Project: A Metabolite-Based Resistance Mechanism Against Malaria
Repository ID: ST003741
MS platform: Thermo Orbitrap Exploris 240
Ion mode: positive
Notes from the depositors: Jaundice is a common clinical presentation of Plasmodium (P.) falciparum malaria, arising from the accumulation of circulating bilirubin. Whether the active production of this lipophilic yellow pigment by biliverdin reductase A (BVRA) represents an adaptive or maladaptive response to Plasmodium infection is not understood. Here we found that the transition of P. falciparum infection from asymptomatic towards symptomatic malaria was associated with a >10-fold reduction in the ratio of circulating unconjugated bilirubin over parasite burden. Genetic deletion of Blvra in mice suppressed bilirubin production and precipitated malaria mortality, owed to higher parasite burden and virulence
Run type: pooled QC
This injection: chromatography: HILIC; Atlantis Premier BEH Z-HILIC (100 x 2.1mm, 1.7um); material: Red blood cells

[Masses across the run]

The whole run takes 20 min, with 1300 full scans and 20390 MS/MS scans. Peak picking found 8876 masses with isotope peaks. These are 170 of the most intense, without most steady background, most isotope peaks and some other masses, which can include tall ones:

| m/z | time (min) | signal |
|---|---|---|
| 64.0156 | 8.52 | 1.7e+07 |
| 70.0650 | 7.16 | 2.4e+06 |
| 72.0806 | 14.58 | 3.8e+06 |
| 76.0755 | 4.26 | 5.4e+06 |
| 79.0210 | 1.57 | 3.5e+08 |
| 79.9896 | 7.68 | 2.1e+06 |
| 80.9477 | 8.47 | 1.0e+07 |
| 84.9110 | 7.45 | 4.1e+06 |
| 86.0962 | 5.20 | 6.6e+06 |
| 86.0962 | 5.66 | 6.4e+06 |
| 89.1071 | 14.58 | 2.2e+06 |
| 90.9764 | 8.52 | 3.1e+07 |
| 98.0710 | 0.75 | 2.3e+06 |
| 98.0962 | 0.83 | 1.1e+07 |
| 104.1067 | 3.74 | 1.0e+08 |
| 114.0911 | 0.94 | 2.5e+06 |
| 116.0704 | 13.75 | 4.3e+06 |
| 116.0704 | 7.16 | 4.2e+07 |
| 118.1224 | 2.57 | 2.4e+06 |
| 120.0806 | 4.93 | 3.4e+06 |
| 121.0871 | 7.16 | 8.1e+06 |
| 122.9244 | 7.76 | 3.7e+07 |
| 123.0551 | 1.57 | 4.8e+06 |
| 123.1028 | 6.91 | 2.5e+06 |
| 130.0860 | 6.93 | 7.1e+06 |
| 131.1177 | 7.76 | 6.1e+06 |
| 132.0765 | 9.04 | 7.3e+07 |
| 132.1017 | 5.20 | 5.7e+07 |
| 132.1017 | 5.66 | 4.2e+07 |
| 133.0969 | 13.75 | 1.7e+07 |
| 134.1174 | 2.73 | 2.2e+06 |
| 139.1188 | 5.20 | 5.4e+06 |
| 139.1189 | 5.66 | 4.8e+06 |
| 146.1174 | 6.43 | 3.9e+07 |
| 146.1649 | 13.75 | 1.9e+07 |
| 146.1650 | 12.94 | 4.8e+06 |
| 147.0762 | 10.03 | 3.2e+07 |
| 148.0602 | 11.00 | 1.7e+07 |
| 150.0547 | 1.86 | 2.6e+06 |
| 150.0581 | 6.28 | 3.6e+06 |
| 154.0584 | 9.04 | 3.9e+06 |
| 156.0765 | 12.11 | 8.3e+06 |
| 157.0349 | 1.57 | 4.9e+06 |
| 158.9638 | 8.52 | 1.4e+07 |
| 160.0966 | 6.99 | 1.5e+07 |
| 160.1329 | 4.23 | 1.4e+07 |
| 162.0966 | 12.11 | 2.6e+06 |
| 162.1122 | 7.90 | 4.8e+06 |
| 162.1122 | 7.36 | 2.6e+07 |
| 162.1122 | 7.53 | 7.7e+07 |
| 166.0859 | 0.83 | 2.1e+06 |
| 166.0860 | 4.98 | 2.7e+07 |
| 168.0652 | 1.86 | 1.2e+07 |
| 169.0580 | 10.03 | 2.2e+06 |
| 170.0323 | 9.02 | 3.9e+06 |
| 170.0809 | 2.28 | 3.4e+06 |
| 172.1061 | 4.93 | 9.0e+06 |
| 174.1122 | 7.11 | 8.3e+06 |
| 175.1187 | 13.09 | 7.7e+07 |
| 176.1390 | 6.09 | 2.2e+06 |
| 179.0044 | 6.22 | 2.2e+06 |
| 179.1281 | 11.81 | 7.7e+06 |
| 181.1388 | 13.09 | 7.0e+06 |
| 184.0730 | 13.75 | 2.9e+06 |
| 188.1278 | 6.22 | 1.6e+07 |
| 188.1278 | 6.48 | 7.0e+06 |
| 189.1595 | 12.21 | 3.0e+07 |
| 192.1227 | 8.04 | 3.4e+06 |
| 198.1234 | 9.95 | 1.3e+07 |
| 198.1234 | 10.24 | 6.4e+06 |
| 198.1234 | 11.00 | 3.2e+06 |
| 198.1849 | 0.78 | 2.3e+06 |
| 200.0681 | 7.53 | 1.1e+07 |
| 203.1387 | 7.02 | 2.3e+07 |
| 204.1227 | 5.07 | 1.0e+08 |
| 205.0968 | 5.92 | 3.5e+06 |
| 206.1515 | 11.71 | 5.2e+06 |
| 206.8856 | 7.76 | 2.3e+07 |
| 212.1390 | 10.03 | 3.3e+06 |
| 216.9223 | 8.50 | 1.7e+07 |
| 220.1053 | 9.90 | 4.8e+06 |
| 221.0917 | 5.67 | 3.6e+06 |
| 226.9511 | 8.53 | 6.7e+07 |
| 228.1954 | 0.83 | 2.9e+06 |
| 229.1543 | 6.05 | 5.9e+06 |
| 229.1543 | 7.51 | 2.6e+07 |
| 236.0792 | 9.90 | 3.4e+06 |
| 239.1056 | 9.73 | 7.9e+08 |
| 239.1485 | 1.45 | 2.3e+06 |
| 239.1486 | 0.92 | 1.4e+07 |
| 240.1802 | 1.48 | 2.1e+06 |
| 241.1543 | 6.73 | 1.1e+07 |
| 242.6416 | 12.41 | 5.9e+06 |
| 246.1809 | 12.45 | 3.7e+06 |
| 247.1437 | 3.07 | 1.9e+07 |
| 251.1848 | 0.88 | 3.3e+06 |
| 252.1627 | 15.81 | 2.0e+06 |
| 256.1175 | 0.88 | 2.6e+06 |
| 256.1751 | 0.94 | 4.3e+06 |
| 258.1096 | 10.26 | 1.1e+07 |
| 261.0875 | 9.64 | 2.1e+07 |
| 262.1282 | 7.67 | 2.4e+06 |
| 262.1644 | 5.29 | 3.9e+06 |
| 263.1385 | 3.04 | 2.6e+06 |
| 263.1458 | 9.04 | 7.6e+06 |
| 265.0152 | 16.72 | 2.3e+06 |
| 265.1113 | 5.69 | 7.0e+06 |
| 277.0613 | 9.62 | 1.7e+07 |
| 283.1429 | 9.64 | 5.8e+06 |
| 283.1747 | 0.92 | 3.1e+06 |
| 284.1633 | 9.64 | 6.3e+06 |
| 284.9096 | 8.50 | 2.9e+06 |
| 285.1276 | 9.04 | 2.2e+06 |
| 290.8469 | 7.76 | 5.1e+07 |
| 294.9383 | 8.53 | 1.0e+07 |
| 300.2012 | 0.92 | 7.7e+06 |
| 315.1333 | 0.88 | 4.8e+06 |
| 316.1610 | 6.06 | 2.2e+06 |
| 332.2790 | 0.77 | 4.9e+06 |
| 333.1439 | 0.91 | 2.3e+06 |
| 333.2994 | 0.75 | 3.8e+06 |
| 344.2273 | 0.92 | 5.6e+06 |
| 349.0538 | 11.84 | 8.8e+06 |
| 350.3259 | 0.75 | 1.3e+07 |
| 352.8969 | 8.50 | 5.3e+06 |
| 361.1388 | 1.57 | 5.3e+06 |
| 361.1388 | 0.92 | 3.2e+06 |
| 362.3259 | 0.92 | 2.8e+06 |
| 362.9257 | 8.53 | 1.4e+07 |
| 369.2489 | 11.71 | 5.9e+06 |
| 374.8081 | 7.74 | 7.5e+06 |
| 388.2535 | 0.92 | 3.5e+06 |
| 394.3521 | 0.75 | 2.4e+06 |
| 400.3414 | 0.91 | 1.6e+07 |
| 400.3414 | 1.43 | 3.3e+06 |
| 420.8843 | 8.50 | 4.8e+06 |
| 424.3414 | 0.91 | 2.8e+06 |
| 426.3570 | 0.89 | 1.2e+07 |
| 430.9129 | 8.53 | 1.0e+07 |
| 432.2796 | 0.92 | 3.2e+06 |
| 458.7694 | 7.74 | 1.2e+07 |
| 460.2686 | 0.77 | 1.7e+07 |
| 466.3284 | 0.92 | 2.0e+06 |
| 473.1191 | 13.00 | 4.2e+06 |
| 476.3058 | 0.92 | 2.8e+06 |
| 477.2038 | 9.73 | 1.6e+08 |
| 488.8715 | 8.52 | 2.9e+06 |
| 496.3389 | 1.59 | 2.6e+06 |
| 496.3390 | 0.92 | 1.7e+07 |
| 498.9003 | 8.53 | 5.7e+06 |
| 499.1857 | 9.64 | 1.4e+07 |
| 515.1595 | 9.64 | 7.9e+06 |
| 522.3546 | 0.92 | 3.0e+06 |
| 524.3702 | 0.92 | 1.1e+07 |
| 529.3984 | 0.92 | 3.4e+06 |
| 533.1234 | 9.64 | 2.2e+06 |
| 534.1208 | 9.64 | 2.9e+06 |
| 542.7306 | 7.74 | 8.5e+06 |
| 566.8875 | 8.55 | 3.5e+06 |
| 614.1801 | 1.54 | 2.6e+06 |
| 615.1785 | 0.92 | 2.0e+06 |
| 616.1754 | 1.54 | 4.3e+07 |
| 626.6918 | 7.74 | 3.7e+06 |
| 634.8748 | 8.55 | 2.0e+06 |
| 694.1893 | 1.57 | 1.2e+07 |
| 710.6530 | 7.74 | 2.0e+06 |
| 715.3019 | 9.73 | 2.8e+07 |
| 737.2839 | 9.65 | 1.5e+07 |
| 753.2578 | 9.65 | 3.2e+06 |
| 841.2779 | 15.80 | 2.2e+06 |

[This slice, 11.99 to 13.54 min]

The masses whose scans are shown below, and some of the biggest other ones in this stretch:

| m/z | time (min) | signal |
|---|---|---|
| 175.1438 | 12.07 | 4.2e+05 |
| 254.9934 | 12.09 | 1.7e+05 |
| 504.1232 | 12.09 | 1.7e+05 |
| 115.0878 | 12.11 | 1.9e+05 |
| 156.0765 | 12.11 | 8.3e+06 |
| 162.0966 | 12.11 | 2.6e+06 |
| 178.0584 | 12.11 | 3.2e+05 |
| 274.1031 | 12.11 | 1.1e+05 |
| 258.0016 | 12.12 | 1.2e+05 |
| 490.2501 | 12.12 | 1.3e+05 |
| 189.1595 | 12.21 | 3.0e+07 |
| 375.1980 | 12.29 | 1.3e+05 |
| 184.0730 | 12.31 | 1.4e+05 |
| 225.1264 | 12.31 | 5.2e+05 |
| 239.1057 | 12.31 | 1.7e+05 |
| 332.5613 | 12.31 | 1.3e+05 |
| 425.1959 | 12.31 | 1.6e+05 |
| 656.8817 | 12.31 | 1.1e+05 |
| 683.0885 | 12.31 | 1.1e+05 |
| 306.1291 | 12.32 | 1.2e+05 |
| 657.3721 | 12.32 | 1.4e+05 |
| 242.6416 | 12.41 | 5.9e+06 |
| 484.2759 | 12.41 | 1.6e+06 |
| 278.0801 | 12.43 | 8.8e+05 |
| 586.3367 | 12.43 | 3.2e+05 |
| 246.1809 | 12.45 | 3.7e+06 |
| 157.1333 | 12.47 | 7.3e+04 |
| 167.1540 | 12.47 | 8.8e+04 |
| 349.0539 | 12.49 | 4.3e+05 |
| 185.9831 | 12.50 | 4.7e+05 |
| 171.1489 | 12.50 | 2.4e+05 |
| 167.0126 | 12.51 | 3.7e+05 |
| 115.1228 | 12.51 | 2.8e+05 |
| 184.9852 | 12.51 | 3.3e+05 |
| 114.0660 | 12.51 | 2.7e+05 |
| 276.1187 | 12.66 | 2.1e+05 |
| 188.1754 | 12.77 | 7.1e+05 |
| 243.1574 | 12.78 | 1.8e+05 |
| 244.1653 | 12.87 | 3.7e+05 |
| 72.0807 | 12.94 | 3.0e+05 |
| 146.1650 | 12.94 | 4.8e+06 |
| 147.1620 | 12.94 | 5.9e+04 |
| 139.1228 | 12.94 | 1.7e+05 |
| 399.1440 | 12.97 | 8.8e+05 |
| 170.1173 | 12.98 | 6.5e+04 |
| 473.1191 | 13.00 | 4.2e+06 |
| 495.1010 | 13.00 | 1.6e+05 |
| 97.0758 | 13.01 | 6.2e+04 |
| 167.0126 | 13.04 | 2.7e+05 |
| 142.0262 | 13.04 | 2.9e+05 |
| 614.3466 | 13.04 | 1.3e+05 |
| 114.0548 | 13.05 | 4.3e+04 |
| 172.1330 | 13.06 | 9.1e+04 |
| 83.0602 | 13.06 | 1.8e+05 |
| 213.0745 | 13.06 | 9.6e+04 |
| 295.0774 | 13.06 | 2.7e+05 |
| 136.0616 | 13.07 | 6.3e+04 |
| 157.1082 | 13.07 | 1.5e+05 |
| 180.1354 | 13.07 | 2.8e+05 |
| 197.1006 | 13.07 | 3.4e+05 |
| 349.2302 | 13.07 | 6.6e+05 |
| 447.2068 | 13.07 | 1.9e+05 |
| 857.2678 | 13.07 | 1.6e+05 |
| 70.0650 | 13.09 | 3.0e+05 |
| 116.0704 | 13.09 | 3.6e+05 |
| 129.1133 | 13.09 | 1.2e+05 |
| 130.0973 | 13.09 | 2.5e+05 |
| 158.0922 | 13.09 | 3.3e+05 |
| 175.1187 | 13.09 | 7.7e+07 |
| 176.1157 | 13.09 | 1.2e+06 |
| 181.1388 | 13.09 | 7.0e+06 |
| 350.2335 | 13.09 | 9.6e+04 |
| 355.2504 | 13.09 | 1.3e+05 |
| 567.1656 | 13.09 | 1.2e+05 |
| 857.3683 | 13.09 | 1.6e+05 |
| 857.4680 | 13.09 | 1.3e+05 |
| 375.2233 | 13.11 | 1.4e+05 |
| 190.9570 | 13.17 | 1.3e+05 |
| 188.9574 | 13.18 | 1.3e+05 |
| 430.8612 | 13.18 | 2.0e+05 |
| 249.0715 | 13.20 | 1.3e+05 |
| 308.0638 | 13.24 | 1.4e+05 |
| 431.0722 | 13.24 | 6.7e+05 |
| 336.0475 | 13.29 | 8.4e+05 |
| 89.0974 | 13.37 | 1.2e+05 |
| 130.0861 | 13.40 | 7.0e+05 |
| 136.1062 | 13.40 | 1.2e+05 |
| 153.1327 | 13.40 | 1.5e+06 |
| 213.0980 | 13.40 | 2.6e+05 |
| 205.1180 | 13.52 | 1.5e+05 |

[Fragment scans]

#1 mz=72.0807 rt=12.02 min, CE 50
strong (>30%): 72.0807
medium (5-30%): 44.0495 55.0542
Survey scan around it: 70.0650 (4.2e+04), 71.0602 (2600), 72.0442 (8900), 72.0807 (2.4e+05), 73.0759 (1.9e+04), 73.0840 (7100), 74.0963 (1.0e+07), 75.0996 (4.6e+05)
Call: Ion C4H10N+, likely [M+H]+ of C4H9N; structure open.
Assigned peaks: 44.0495 C2H6N+ (loss of C2H4); 55.0542 C4H7+ (loss of NH3); 72.0807 C4H10N+ (precursor)
Ranked candidates: Pyrrolidine, C1CCNC1 as [M+H]+ (0.22); 1-aminobutan-2-ol, CCC(O)CN as [M+H-H2O]+ (0.03); none of these (0.75)

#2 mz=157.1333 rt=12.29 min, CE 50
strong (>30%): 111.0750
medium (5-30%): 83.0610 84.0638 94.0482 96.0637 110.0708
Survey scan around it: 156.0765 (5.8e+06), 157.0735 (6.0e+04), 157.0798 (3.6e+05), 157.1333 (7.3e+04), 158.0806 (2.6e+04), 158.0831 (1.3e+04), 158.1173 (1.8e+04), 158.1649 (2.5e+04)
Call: The ion is C8H17N2O+. A better scan would help confirm this. Much of the strong signal is not assigned to this ion. The spectrum may be mixed.

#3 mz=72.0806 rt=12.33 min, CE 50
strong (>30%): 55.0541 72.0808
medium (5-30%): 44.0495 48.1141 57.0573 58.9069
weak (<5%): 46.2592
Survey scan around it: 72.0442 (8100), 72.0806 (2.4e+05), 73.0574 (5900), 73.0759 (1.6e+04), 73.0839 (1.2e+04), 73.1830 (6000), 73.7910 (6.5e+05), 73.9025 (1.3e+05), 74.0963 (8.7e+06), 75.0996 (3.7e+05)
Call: Ion C4H10N+, likely [M+H]+ of C4H9N; structure open.
Assigned peaks: 44.0495 C2H6N+ (loss of C2H4); 55.0541 C4H7+ (loss of NH3); 72.0808 C4H10N+ (precursor)
Ranked candidates: Pyrrolidine, C1CCNC1 as [M+H]+ (0.21); 1-amino-2-methylpropan-2-ol, CC(C)(O)CN as [M+H-H2O]+ (0.05); none of these (0.74)

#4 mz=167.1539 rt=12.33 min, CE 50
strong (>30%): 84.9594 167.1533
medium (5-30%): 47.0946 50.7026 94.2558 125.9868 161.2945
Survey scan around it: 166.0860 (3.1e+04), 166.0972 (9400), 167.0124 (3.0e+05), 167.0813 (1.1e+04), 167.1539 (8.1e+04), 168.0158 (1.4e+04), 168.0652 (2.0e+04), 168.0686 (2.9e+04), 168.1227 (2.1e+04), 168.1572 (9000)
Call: Likely inorganic or metal-containing ion. A better scan would help confirm this. The spectrum may be mixed.

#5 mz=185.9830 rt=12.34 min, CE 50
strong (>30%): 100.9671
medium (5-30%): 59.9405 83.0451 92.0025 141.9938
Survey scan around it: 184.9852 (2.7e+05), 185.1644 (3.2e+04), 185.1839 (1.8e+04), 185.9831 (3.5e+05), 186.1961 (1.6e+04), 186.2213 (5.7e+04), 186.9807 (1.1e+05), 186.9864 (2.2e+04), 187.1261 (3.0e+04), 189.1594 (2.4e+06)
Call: Likely inorganic or metal-containing ion. A better scan would help confirm this.

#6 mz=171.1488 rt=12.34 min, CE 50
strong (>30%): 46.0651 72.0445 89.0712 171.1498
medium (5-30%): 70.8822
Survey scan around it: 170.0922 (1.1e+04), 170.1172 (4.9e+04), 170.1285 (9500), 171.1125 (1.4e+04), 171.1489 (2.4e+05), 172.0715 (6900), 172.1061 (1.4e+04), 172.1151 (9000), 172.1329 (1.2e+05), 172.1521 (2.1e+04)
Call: Ion C9H19N2O+, likely [M+H]+ of C9H18N2O; structure open. Class: Organic carbonic acids and derivatives.
Assigned peaks: 46.0651 C2H8N+; 72.0445 C3H6NO+ (loss of C6H13N); 89.0712 C3H9N2O+ (loss of C6H10); 171.1498 C9H19N2O+ (precursor)
Ranked candidates for C9H18N2O [M+H]+: 3-Cyclohexyl-1,1-dimethylurea, CN(C)C(=O)NC1CCCCC1 (0.15); none of these (0.85)

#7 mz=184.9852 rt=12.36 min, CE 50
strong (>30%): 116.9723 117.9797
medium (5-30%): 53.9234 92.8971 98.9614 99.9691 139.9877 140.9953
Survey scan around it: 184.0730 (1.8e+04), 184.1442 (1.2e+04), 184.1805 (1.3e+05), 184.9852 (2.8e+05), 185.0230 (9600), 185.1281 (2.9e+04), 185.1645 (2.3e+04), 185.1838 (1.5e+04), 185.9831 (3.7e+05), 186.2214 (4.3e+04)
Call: Likely inorganic or metal-containing ion.

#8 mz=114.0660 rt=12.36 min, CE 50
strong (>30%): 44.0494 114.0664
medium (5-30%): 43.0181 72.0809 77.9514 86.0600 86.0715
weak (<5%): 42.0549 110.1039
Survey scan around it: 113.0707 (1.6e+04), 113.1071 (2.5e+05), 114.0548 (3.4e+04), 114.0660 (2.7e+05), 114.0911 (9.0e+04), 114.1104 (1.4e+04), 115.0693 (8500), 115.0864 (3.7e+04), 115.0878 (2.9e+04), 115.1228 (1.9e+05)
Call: Likely Creatinine, CN1CC(=O)NC1=N (C4H7N3O, [M+H]+). Class: Carboxylic acids and derivatives.
Assigned peaks: 43.0181 C2H3O+ (loss of C2H5N3); 44.0494 C2H6N+ (loss of C2H2N2O); 86.0715 C3H8N3+ (loss of CO); 114.0664 C4H8N3O+ (precursor)
Ranked candidates for C4H7N3O [M+H]+: Creatinine, CN1CC(=O)NC1=N (0.87); none of these (0.13)

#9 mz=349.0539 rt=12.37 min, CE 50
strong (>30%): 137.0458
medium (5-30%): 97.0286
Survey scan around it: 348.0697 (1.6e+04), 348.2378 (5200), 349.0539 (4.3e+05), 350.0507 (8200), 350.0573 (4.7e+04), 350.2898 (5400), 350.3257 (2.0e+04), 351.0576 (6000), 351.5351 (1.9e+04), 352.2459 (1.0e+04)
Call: Tentatively Inosine-5'-monophosphate, O=c1nc[nH]c2c1ncn2C1OC(COP(=O)(O)O)C(O)C1O (C10H13N4O8P, [M+H]+).
Assigned peaks: 97.0286 C5H5O2+; 137.0458 C5H5N4O+
Ranked candidates for C10H13N4O8P [M+H]+: Inosine-5'-monophosphate, O=c1nc[nH]c2c1ncn2C1OC(COP(=O)(O)O)C(O)C1O (0.60); Inosine 2'-phosphate, O=c1nc[nH]c2c1ncn2C1OC(CO)C(O)C1OP(=O)(O)O (0.05); O=P(O)(O)OCC1OC(n2cnc3nc(O)ncc32)C(O)C1O (0.04); none of these (0.31)

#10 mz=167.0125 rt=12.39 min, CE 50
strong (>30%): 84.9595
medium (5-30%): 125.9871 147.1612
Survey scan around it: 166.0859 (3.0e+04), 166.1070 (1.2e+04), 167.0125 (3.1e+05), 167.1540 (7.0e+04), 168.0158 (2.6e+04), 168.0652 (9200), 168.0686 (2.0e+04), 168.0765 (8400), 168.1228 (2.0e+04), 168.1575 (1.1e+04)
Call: Likely inorganic or metal-containing ion. A better scan would help confirm this.

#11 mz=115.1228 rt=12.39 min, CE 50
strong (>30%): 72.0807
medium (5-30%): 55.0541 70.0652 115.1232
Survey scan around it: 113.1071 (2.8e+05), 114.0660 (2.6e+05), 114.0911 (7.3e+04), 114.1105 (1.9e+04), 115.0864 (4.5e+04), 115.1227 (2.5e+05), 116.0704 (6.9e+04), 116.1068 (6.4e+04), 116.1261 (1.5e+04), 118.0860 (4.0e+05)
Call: Ion C6H15N2+, likely [M+H]+ of C6H14N2; structure open.
Assigned peaks: 55.0541 C4H7+ (loss of C2H8N2); 70.0652 C4H8N+ (loss of C2H7N); 72.0807 C4H10N+ (loss of C2H5N); 115.1232 C6H15N2+ (precursor)
Ranked candidates for C6H14N2 [M+H]+: 2,4,5-trimethylimidazolidine, CC1NC(C)C(C)N1 (0.05); 2-methyl-1,3-diazepane, CC1NCCCCN1 (0.04); N'-ethenylbutane-1,4-diamine, C=CNCCCCN (0.04); 2-(aziridin-1-yl)-2-methylpropan-1-amine, CC(C)(CN)N1CC1 (0.03); none of these (0.84)

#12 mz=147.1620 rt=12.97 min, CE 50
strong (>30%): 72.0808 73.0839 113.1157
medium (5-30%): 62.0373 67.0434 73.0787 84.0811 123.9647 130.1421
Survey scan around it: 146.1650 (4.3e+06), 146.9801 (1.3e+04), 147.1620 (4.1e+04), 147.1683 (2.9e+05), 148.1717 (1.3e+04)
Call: By mass alone: 72.0808 C4H10N+. The spectrum may be mixed.

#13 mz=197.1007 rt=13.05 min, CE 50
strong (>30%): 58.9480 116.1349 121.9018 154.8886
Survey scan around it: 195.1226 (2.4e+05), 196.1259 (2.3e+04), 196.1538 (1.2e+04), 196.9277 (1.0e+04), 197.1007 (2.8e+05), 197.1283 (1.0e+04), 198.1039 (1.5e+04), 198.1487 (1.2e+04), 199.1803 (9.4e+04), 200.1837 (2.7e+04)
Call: The ion is C6H14N4NaO2+. A better scan would help confirm this. Much of the strong signal is not assigned to this ion.

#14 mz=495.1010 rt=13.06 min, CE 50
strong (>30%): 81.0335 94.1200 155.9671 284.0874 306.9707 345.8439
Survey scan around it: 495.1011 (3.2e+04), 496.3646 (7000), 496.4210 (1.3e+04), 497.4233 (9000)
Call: Ion C14H26N4NaO10P2+, likely [M+Na]+ of C14H26N4O10P2; structure open. Class: Organooxygen compounds. This ion alone may not settle the call.
Assigned peaks: 81.0335 C5H5O+

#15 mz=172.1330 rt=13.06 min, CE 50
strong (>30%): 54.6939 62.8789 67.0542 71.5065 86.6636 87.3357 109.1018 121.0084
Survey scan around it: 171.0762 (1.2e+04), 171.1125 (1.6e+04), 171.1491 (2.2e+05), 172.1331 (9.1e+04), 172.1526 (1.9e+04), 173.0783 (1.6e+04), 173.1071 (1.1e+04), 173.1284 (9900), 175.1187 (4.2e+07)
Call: The ion is C9H18NO2+. Much of the strong signal is not assigned to this ion.

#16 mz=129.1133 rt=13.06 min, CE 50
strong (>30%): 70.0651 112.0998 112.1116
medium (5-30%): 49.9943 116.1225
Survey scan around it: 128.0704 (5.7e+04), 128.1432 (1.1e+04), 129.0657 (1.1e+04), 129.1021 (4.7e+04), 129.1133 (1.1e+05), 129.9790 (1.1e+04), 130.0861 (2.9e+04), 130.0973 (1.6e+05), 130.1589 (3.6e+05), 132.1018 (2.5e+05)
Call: Ion formula probably C5H13N4+.

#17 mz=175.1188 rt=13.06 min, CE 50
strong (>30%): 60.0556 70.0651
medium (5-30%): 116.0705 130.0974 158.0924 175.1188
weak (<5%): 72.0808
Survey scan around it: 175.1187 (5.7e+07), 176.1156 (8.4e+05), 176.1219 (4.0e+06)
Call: Appears at about the same time as scan 13, and the two masses fit one molecule, C6H14N4O2, as [M+Na]+ there and [M+H]+ here. Neutral formula C6H14N4O2 ([M+H]+); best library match Arginine, SMILES N=C(N)NCCCC(N)C(=O)O. No standard was run, so an isomer is possible. Compound class: Carboxylic acids and derivatives.
Assigned peaks: 70.0651 C4H8N+; 72.0808 C4H10N+; 116.0705 C5H10NO2+ (*CCCC(N)C(=O)O); 130.0974 C5H12N3O+ (loss of CH3NO); 158.0924 C6H12N3O2+ (loss of NH3); 175.1188 C6H15N4O2+ (precursor)

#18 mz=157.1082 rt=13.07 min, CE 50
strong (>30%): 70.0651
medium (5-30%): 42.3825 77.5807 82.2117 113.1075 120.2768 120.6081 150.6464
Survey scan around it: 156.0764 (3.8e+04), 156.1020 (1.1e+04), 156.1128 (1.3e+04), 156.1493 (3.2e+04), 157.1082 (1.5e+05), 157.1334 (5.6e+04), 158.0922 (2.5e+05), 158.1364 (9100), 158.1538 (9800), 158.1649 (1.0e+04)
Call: Ion C6H13N4O+, likely [M+H]+ of C6H12N4O; structure open.

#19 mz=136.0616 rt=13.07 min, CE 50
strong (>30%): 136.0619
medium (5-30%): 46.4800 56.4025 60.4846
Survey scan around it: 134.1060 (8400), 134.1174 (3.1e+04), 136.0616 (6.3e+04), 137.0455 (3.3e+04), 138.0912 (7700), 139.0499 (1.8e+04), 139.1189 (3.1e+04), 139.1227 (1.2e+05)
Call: Ion formula probably C5H6N5+. A better scan would help confirm this.

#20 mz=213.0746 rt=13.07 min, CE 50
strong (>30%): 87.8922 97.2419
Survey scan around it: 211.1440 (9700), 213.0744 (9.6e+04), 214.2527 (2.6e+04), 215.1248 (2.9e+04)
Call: Comes out with scan 17, and the two masses fit one molecule, C6H14N4O2, as [M+H]+ there and [M+K]+ here. That would make the ion C6H14KN4O2+.

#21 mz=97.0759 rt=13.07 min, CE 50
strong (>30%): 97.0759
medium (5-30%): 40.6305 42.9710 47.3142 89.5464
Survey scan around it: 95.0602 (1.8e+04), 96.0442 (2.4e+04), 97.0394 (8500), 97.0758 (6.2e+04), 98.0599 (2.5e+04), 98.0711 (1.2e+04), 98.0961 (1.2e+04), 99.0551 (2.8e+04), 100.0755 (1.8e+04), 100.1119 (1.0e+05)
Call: The ion is C5H9N2+. A better scan would help confirm this.

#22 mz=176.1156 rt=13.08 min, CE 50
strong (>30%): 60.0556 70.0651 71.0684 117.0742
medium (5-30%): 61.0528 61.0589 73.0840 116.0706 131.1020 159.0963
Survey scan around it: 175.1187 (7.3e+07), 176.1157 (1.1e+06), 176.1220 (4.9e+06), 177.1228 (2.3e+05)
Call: By mass alone: 116.0706 C5H10NO2+, 70.0651 C4H8N+. Possible markers: 70.0651 (proline immonium). The spectrum may be mixed.

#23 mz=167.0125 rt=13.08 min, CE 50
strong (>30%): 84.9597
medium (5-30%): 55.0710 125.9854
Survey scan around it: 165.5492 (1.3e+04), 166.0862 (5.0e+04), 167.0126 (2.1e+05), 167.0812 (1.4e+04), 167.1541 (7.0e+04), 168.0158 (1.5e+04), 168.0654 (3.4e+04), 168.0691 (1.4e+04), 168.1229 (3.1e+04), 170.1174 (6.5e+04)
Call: Likely inorganic or metal-containing ion. A better scan would help confirm this.

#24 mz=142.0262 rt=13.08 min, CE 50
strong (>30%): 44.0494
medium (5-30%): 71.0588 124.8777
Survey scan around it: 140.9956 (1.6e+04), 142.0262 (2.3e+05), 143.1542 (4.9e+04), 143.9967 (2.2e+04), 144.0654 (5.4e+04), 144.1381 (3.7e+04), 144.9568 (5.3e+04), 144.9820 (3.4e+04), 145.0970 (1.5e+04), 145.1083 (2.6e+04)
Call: Likely Ethanolamine phosphate, NCCOP(=O)(O)O (C2H8NO4P, [M+H]+).
Assigned peaks: 44.0494 C2H6N+ (loss of H3PO4)
Ranked candidates for C2H8NO4P [M+H]+: Ethanolamine phosphate, NCCOP(=O)(O)O (0.76); none of these (0.24)

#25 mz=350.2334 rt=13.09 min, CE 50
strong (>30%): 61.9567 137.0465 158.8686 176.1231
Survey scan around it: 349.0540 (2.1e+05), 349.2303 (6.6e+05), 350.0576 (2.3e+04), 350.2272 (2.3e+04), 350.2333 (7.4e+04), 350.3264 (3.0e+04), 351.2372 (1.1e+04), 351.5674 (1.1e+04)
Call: The ion is C12H29N8O4+. What was isolated is the M+1 isotope of that ion. The spectrum may be mixed.

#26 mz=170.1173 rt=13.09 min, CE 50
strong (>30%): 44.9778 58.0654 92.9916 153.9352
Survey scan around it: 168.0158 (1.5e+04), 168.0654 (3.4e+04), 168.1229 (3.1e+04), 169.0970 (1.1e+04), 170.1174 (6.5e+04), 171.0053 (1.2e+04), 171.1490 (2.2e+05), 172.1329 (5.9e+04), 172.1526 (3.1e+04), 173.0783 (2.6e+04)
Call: Ion C9H16NO2+, likely [M+H]+ of C9H15NO2; structure open. Much of the strong signal is not assigned to this ion.

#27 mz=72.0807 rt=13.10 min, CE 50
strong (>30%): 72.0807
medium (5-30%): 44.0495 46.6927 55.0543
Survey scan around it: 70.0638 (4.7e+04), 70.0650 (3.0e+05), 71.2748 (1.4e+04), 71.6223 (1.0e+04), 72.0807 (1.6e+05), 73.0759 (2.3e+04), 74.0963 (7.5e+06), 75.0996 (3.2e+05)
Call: Ion C4H10N+, likely [M+H]+ of C4H9N; structure open.
Assigned peaks: 44.0495 C2H6N+ (loss of C2H4); 55.0543 C4H7+ (loss of NH3); 72.0807 C4H10N+ (precursor)
Ranked candidates for C4H9N [M+H]+: Pyrrolidine, C1CCNC1 (0.18); butan-1-imine, CCCC=N (0.03); none of these (0.79)

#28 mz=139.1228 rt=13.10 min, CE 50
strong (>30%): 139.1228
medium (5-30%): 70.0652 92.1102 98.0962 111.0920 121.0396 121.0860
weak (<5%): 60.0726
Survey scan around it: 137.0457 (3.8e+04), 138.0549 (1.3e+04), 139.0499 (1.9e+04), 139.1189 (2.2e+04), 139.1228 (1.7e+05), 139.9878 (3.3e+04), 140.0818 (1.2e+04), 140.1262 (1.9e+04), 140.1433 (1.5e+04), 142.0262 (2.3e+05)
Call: The ion is C8H15N2+.

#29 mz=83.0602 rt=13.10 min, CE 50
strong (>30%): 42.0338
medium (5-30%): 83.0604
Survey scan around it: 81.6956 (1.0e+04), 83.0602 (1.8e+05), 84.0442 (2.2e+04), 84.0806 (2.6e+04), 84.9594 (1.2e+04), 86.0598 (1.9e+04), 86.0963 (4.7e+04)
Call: The ion is C4H7N2+. A better scan would help confirm this.
Assigned peaks: 42.0338 C2H4N+ (loss of C2H3N); 83.0604 C4H7N2+ (precursor)

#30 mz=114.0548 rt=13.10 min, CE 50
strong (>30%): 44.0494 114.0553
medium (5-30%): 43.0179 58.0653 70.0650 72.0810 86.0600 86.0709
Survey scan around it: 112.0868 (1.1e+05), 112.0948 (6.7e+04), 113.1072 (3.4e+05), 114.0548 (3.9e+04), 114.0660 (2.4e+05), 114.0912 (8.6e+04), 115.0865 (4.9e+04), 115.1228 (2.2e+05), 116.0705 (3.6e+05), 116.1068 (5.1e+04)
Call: The ion is C5H8NO2+. The spectrum may be mixed.
Assigned peaks: 43.0179 C2H3O+ (loss of C3H5NO); 44.0494 C2H6N+ (loss of C3H2O2); 58.0653 C3H8N+ (loss of C2O2); 70.0650 C4H8N+ (loss of CO2); 86.0600 C4H8NO+ (loss of CO); 114.0553 C5H8NO2+ (precursor)
Ranked candidates: N-acetylalanine, CC(=O)NC(C)C(=O)O as [M+H-H2O]+ (0.27); 1-methylpyrrole-2,4-diol, Cn1cc(O)cc1O as [M+H]+ (0.04); none of these (0.69)

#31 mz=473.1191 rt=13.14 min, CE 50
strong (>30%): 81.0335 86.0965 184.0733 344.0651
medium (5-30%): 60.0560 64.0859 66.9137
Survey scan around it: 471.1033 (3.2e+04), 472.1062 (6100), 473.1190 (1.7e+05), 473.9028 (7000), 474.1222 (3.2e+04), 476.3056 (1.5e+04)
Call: Comes out with scan 14, and together they fit one molecule, C14H26N4O10P2, as [M+Na]+ there and [M+H]+ here. So this ion is probably C14H27N4O10P2+.
Assigned peaks: 81.0335 C5H5O+; 86.0965 C5H12N+; 184.0733 C5H15NO4P+; 344.0651 C10H20NO8P2+
Ranked candidates for C14H26N4O10P2 [M+H]+: C[N+](C)(C)CCOP(=O)(O)OP(=O)([O-])OCC1OC(n2ccc(N)nc2=O)CC1O (0.25); none of these (0.75)

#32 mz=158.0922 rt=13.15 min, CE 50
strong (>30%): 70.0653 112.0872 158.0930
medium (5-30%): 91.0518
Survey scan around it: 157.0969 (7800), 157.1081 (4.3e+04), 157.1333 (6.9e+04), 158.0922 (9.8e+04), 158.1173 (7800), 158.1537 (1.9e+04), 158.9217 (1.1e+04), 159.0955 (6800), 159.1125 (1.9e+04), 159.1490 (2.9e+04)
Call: Comes out with scan 17, and the two masses fit one molecule, C6H14N4O2, as [M+H]+ there and [M+H-NH3]+ here. So this ion is probably C6H12N3O2+.
Assigned peaks: 70.0653 C4H8N+ (loss of C2H4N2O2); 112.0872 C5H10N3+ (loss of CH2O2); 158.0930 C6H12N3O2+ (precursor)
Ranked candidates for C6H11N3O2 [M+H]+: 4,6-dimethyl-1,2,5-triazepane-3,7-dione, CC1NC(C)C(O)=NN=C1O (0.15); none of these (0.85)

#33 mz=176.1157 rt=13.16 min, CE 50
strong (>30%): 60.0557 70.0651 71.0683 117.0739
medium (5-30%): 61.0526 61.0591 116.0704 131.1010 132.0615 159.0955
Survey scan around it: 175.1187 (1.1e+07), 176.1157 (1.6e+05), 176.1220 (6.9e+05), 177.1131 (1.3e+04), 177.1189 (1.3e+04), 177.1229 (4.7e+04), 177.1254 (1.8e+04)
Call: By mass alone: 116.0704 C5H10NO2+, 70.0651 C4H8N+. Possible markers: 70.0651 (proline immonium). The spectrum may be mixed.

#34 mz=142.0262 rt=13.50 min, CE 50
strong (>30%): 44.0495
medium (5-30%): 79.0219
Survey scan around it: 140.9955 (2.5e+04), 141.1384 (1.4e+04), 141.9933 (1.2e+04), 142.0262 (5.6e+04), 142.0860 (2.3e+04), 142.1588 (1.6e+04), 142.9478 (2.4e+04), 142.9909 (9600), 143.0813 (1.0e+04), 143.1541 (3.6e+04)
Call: The ion is C2H9NO4P+. A better scan would help confirm this. The spectrum may be mixed.
Assigned peaks: 44.0495 C2H6N+ (loss of H3PO4)
Ranked candidates for C2H8NO4P [M+H]+: Ethanolamine phosphate, NCCOP(=O)(O)O (0.27); none of these (0.73)

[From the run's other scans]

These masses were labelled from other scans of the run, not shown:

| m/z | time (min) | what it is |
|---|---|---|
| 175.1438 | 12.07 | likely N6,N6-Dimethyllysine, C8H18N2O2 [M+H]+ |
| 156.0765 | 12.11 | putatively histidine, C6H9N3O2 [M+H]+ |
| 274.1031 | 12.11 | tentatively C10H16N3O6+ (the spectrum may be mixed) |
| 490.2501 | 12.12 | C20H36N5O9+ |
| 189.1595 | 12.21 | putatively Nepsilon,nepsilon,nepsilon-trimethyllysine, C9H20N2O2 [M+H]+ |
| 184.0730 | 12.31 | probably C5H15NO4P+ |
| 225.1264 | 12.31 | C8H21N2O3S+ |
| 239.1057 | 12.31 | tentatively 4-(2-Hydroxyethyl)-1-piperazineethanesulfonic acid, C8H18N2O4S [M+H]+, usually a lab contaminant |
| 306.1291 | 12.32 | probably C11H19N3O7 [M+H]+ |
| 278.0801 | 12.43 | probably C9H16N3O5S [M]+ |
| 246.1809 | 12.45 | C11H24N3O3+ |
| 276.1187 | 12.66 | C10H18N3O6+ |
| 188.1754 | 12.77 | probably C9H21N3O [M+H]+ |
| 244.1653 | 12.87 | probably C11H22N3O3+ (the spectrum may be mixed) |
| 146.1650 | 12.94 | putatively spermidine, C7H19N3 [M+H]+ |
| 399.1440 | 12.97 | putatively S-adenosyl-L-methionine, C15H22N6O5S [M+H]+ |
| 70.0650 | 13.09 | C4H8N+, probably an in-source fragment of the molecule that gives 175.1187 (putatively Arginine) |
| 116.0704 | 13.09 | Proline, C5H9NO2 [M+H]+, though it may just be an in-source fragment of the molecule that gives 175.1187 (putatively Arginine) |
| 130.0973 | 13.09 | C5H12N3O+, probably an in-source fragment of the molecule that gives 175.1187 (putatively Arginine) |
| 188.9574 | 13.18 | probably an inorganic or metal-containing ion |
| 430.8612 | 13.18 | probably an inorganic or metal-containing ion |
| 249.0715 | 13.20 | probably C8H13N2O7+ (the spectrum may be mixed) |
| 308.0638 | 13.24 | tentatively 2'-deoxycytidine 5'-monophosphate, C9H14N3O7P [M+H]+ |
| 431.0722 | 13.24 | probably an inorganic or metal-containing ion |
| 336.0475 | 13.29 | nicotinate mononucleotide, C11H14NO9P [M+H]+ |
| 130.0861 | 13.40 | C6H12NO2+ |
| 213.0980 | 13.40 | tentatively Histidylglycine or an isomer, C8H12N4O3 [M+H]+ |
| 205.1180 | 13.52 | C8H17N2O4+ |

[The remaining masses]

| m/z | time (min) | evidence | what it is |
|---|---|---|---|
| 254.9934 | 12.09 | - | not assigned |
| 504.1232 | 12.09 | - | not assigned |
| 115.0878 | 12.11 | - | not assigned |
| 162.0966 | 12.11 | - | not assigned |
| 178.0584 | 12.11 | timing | probably [M+Na]+ of the molecule that gives 156.0765 (putatively histidine) |
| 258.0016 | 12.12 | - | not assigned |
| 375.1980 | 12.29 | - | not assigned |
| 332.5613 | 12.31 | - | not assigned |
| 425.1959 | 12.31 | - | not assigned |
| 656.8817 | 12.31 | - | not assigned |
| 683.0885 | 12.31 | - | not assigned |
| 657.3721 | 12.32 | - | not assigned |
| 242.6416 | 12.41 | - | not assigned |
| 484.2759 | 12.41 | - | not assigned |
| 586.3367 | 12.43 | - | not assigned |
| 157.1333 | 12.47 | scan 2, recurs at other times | probably C8H17N2O+ (the spectrum may be mixed) (perhaps background, or a peak's tail) |
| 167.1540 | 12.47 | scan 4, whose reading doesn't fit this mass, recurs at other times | not assigned (perhaps background, or a peak's tail) |
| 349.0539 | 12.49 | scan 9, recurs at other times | tentatively Inosine-5'-monophosphate, C10H13N4O8P [M+H]+ (perhaps background, or a peak's tail) |
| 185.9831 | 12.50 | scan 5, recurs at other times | probably an inorganic or metal-containing ion (perhaps background, or a peak's tail) |
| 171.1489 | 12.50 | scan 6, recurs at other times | probably C9H18N2O [M+H]+ (perhaps background, or a peak's tail) |
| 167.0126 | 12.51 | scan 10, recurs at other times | probably an inorganic or metal-containing ion (perhaps background, or a peak's tail) |
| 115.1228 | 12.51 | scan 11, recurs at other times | probably C6H14N2 [M+H]+ (perhaps background, or a peak's tail) |
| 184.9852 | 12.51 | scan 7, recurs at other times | probably an inorganic or metal-containing ion (perhaps background, or a peak's tail) |
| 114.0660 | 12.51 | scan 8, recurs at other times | likely Creatinine, C4H7N3O [M+H]+ (perhaps background, or a peak's tail) |
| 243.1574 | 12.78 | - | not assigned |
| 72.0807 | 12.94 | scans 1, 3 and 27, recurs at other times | probably C4H9N [M+H]+ (perhaps background, or a peak's tail) |
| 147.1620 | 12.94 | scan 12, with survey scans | probably an isotope peak of 146.1650 |
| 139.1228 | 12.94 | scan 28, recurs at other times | probably C8H15N2+ (perhaps background, or a peak's tail) |
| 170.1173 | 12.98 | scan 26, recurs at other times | probably C9H15NO2 [M+H]+ (the spectrum may be mixed) (perhaps background, or a peak's tail) |
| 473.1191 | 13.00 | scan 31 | probably C14H26N4O10P2 [M+H]+ |
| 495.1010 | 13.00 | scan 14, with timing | probably [M+Na]+ of the molecule that gives 473.1191 (C14H26N4O10P2) |
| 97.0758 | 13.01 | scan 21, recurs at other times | probably C5H9N2+ (perhaps background, or a peak's tail) |
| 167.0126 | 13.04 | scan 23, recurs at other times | probably an inorganic or metal-containing ion (perhaps background, or a peak's tail) |
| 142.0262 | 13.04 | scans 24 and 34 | likely Ethanolamine phosphate, C2H8NO4P [M+H]+ |
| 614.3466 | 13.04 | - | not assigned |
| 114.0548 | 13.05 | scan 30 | C5H8NO2+ (the spectrum may be mixed) |
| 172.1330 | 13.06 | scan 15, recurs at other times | probably C9H18NO2+ (the spectrum may be mixed) (perhaps background, or a peak's tail) |
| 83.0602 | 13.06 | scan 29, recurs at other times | probably C4H7N2+ (perhaps background, or a peak's tail) |
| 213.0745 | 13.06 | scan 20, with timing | probably [M+K]+ of the molecule that gives 175.1187 (putatively Arginine) |
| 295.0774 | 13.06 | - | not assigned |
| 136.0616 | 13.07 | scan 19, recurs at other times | tentatively C5H6N5+ (perhaps background, or a peak's tail) |
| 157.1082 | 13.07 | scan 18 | probably C6H12N4O [M+H]+ |
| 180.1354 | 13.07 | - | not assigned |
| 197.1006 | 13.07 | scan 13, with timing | probably [M+Na]+ of the molecule that gives 175.1187 (putatively Arginine) |
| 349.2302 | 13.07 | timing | probably [2M+H]+ of the molecule that gives 175.1187 (putatively Arginine) |
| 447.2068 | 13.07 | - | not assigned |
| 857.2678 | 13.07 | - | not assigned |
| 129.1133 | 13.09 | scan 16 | tentatively C5H13N4+ |
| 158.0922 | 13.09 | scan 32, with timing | probably [M+H-NH3]+ of the molecule that gives 175.1187 (putatively Arginine) |
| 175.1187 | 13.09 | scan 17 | putatively Arginine, C6H14N4O2 [M+H]+ |
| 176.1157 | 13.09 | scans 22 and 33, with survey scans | probably an isotope peak of 175.1187 |
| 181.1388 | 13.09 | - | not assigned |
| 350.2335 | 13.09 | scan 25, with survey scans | probably an isotope peak of 349.2302 |
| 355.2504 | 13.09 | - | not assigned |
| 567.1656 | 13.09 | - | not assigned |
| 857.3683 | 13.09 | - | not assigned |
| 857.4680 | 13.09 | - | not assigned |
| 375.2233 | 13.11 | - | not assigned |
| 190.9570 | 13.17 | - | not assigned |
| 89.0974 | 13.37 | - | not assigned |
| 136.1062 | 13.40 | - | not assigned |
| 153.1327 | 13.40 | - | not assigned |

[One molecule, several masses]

- At 12.11 min, 2 masses probably come from one molecule, putatively histidine (C6H9N3O2): 156.0765 [M+H]+ and 178.0584 [M+Na]+.
- At 13.00 min, 2 masses probably come from one molecule, C14H26N4O10P2: 473.1191 [M+H]+ and 495.1010 [M+Na]+.
- At 13.09 min, 7 masses probably come from one molecule, putatively Arginine (C6H14N4O2): 175.1187 [M+H]+, 197.1006 [M+Na]+, 213.0745 [M+K]+, 349.2302 [2M+H]+, 158.0922 [M+H-NH3]+, 70.0650 fragment and 130.0973 fragment.